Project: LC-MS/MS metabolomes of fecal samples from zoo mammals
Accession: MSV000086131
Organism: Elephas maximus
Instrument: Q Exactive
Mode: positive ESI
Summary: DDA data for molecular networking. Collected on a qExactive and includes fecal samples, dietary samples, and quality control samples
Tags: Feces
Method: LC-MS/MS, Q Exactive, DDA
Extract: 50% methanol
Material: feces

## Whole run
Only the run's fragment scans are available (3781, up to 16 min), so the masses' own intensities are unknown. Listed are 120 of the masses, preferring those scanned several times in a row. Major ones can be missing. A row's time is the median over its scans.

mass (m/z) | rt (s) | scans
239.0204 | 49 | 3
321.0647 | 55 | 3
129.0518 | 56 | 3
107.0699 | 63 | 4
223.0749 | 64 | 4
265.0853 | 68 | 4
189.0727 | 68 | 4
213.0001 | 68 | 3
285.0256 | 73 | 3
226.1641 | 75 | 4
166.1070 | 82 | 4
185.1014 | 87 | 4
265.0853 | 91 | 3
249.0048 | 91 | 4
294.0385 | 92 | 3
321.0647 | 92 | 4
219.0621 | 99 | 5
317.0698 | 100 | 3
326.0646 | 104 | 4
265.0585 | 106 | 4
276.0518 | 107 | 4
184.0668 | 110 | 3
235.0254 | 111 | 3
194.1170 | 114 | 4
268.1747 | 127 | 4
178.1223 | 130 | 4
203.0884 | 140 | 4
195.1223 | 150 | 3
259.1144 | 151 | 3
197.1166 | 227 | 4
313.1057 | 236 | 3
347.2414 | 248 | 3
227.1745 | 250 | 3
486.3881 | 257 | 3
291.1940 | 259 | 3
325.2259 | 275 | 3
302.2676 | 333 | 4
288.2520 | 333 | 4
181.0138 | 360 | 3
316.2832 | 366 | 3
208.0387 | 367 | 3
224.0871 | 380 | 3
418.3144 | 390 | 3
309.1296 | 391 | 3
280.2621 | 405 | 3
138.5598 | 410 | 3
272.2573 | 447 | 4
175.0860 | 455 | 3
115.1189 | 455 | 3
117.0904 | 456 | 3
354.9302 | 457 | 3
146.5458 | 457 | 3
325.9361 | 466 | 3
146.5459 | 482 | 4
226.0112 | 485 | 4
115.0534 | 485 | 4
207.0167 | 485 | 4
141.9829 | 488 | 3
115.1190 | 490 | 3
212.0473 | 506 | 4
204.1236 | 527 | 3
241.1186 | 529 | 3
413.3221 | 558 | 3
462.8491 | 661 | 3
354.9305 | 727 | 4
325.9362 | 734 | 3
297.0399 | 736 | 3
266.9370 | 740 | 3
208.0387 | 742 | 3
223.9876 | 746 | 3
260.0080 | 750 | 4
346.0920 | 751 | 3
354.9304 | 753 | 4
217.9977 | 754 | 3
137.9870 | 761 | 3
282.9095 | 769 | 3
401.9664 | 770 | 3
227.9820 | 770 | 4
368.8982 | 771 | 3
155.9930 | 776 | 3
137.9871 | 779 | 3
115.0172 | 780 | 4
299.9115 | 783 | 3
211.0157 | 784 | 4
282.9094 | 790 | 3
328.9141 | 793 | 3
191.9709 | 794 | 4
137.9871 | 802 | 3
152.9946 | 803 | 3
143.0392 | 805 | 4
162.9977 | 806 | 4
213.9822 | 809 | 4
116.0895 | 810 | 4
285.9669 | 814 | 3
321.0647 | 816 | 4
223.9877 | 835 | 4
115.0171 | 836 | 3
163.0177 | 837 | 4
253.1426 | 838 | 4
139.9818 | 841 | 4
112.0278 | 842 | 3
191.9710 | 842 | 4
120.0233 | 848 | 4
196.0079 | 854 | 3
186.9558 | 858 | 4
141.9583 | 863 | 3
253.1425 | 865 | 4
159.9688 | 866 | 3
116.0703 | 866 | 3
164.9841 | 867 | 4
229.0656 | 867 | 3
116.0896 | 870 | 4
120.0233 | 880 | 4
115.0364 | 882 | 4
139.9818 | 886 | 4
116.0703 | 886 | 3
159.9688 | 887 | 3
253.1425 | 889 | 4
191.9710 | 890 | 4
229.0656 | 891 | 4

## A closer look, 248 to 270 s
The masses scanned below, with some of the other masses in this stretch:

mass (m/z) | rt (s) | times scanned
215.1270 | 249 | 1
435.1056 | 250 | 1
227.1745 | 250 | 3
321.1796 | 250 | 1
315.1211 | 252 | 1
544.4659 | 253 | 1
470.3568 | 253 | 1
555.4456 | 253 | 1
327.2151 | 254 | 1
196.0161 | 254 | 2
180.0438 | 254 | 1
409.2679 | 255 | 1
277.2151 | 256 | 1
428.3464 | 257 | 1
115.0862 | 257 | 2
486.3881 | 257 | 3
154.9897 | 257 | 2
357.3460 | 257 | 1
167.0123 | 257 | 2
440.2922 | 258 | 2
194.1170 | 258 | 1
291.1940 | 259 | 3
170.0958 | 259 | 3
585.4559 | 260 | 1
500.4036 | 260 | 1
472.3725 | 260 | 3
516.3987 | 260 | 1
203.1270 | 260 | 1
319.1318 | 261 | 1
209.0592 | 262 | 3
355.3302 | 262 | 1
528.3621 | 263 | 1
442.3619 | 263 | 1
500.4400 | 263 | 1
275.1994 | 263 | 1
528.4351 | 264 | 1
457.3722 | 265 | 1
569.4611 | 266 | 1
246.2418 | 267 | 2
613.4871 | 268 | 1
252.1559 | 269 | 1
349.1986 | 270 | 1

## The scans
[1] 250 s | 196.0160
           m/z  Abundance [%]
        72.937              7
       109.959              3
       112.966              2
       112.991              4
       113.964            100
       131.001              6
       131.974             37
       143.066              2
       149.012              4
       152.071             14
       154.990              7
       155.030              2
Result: Reads as iron adduct ion (FeC6H10N3O+). Estimated probability 0.86.

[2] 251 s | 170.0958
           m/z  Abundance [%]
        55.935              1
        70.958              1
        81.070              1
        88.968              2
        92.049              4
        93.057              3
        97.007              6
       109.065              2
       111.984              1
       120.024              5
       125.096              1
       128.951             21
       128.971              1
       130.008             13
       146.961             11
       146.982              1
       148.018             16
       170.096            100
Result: Precursor loses C6H6 to 92.049. Tentative composition C12H12N+.

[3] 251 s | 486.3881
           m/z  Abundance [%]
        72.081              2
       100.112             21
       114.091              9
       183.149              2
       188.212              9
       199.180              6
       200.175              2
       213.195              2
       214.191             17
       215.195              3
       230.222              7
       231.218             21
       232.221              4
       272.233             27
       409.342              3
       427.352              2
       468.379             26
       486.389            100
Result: Precursor loses H2O to 468.379. Tentative composition C26H52N3O5+. Estimated probability 0.83.
Ranked candidates for C26H51N3O5 [M+H]+: CCC(C)C(C(CC(=O)OC(C)(C)C)OC)N(C)C(=O)C(NC(=O)C(C(C)C)N(C)C)C(C)C 20%; not listed 80%

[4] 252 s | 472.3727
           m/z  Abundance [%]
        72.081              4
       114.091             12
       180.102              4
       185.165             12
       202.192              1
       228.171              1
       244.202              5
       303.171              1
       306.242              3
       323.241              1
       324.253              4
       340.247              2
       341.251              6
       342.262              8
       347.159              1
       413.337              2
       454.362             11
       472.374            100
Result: C25H50N3O5+; most likely C25H49N3O5 as [M+H]+. No structure assigned. This scan alone may not settle the call. Estimated probability 0.70.

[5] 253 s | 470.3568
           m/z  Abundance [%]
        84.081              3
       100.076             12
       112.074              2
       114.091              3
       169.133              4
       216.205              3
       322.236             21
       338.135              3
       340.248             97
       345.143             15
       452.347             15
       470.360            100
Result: C25H48N3O5+ fits the precursor's mass; [M+H]+ of C25H47N3O5. Structure not assigned.

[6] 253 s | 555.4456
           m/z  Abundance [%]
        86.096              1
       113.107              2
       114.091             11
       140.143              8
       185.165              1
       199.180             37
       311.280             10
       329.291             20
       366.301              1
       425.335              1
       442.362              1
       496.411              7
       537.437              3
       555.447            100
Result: C30H59N4O5+; most likely C30H58N4O5 as [M+H]+. No structure assigned. Estimated probability 0.97. Class: Fatty Acyls.
Ranked candidates for C30H58N4O5 [M+H]+: CC(=O)NCCCCNCCCCCN(CCCCNC(C)=O)C(=O)CCCCCCCCCCCC(=O)O (in silico) 12%; CC(=O)NCCCCNCCCCCNC(=O)CCCCCNC(=O)CCCCCCCCCCCC(=O)O (in silico) 4%; not listed 84%

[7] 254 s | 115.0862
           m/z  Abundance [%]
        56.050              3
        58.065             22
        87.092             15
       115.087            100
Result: Precursor loses CO to 87.092. Fragment formulas: 87.092 C4H11N2+, 58.065 C3H8N+. [M+H]+ of C5H10N2O; best candidate, uncertain: 1,3-Dimethyl-2-imidazolidinone, CN1CCN(C)C1=O. Estimated probability 0.68.
Ranked candidates for C5H10N2O [M+H]+: 1,3-Dimethyl-2-imidazolidinone, CN1CCN(C)C1=O 68%; 1-methylpiperazin-2-one, CN1CCNCC1=O 7%; not listed 25%

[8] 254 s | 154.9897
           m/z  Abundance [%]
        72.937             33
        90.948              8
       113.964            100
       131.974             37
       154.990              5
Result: Reads as inorganic or metal-containing ion. Estimated probability 0.80.

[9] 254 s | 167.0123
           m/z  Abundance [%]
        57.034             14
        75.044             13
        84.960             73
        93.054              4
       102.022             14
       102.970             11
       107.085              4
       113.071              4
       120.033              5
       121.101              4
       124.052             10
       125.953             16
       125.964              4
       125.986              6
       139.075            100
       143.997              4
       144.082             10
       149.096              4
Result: Reads as inorganic or metal-containing ion. This scan alone may not settle the call. Estimated probability 0.78.

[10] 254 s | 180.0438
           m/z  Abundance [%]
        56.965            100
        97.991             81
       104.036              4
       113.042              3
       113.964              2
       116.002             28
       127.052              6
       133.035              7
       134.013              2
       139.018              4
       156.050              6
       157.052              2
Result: Reads as calcium adduct ion (CaC6H10N3O+). Estimated probability 0.94.

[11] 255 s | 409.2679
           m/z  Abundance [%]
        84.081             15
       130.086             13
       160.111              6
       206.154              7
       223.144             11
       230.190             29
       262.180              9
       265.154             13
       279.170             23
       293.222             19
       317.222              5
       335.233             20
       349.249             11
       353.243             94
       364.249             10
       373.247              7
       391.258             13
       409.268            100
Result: Fragments: 353.243 C19H33N2O4+, 335.233 C19H31N2O3+, 293.222 C17H29N2O2+, 279.170 C15H23N2O3+, 230.190 C16H24N+, 84.081 C5H10N+. C22H37N2O5+; most likely C22H36N2O5 as [M+H]+. No structure assigned. Estimated probability 0.82.

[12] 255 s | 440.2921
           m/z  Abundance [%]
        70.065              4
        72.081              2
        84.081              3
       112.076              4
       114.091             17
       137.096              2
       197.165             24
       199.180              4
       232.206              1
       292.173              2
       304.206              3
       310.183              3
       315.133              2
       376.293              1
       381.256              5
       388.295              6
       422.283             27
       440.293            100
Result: Fragment formulas: 422.283 C23H40N3O2S+, 197.165 C11H21N2O+. The ion is C23H42N3O3S+. Estimated probability 0.90.

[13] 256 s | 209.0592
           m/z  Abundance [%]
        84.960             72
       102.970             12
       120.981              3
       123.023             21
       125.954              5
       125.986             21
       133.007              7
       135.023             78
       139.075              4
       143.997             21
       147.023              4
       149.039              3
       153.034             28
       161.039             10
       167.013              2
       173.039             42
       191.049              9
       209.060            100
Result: Precursor loses H2O to 191.049, 2 H2O to 173.039. Formula: undetermined. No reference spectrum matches.

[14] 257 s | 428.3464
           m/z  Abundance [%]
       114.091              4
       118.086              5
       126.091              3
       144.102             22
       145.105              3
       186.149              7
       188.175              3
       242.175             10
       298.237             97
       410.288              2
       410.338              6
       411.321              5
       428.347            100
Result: Tentative composition C23H46N3O4+. Estimated probability 0.82.
Ranked candidates for C23H45N3O4 [M+H]+: CC(=O)NCCCCNCCCNC(=O)CCCCCCCCCCCCC(=O)O (in silico) 18%; not listed 82%

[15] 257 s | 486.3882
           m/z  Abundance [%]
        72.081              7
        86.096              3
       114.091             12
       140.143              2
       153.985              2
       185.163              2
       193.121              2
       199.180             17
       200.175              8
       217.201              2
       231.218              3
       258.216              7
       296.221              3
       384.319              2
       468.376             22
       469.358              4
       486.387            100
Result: Tentative composition C26H52N3O5+. Estimated probability 0.78.

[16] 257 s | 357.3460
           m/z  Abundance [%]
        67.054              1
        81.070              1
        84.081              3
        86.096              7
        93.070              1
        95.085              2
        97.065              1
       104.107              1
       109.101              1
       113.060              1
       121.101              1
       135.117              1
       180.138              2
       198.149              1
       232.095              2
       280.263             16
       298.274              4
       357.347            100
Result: Precursor loses C3H9N to 298.274. Tentative composition C21H45N2O2+. Estimated probability 0.70.

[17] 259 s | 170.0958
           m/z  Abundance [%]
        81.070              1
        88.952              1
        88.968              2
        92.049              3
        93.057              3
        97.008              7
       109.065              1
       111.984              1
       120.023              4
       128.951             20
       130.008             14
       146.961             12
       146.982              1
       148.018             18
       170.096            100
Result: Precursor loses C6H6 to 92.049. Tentative composition C12H12N+.

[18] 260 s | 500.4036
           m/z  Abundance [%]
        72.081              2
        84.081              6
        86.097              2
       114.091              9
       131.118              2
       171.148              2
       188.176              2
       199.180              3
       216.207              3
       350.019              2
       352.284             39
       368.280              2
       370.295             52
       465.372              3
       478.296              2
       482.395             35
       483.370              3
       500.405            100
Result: Tentative composition C27H54N3O5+. Estimated probability 0.67.

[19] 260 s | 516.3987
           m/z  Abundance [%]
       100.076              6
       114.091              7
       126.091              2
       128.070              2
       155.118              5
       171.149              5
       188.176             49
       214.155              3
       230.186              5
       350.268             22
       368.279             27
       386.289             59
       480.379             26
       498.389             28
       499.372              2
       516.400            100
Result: C27H54N3O6+; most likely C27H53N3O6 as [M+H]+. No structure assigned. Estimated probability 0.84.

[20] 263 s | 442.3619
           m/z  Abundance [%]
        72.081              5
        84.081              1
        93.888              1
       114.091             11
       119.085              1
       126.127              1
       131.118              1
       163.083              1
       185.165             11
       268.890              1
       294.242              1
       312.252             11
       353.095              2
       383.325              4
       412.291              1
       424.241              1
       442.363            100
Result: C24H48N3O4+; most likely C24H47N3O4 as [M+H]+. No structure assigned. Estimated probability 0.98. Class: Fatty Acyls.
Ranked candidates for C24H47N3O4 [M+H]+: CC(=O)NCCCCNCCCCNC(=O)CCCCCCCCCCCCC(=O)O (in silico) 15%; not listed 85%

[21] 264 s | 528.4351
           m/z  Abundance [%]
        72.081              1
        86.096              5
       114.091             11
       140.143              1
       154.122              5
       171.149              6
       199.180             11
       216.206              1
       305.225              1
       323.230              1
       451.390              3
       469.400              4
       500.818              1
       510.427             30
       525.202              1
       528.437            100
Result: Precursor loses H2O to 510.427. C29H58N3O5+; most likely C29H57N3O5 as [M+H]+. No structure assigned. Estimated probability 0.73.

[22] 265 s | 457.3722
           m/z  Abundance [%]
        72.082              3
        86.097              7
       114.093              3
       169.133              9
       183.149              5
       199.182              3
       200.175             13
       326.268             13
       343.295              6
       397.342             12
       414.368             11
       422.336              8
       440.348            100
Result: Fragments: 440.348 C24H46N3O4+, 414.368 C23H48N3O3+, 397.342 C23H45N2O3+, 326.268 C19H36NO3+, 200.175 C10H22N3O+, 169.133 C9H17N2O+. Level 4: C24H48N4O4 | [M+H]+.

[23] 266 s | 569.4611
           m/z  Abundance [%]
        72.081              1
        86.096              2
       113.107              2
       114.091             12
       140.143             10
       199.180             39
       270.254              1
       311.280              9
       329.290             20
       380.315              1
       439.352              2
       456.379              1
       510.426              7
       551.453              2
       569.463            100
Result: C31H61N4O5+; most likely C31H60N4O5 as [M+H]+. No structure assigned. Estimated probability 0.89. Class: Fatty Acyls.

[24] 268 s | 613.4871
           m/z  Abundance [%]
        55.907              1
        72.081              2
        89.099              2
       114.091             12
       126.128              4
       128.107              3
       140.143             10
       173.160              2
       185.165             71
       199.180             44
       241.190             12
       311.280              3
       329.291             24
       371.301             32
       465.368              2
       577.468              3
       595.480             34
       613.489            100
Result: Precursor loses H2O to 595.480. Tentative composition C33H65N4O6+. Estimated probability 0.65.

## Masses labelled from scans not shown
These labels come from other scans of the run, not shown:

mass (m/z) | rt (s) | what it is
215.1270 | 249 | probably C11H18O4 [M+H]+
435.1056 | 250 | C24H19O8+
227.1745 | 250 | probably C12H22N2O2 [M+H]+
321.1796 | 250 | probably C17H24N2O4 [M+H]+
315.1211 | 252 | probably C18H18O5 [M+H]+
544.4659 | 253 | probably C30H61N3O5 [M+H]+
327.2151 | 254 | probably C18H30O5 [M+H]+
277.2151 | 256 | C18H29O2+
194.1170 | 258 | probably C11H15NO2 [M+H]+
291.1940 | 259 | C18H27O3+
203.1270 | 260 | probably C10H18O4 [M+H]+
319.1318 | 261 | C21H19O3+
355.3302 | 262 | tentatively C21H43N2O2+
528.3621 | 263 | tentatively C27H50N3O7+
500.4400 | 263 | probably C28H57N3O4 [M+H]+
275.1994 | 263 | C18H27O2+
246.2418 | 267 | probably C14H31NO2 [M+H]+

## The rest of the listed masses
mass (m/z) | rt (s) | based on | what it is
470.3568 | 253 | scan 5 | probably C25H47N3O5 [M+H]+
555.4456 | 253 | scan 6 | probably C30H58N4O5 [M+H]+
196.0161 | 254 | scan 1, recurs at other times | probably an iron adduct ion (perhaps background, or a peak's tail)
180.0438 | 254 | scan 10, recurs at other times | probably a calcium adduct ion (perhaps background, or a peak's tail)
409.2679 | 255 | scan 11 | probably C22H36N2O5 [M+H]+
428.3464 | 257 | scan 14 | tentatively C23H46N3O4+
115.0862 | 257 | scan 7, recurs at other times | tentatively 1,3-Dimethyl-2-imidazolidinone, C5H10N2O [M+H]+ (perhaps background, or a peak's tail)
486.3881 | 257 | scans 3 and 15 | tentatively C26H52N3O5+
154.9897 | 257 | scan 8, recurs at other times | probably an inorganic or metal-containing ion (perhaps background, or a peak's tail)
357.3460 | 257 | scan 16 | tentatively C21H45N2O2+
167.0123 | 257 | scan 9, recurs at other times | probably an inorganic or metal-containing ion (perhaps background, or a peak's tail)
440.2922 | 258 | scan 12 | C23H42N3O3S+
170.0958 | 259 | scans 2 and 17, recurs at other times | tentatively C12H12N+ (perhaps background, or a peak's tail)
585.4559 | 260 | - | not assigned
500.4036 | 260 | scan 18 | tentatively C27H54N3O5+
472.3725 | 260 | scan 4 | probably C25H49N3O5 [M+H]+
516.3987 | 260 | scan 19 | probably C27H53N3O6 [M+H]+
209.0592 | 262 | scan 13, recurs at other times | not assigned (perhaps background, or a peak's tail)
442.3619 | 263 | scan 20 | probably C24H47N3O4 [M+H]+
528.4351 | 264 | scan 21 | probably C29H57N3O5 [M+H]+
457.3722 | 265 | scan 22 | probably C24H48N4O4 [M+H]+
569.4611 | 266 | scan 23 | probably C31H60N4O5 [M+H]+
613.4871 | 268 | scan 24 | tentatively C33H65N4O6+
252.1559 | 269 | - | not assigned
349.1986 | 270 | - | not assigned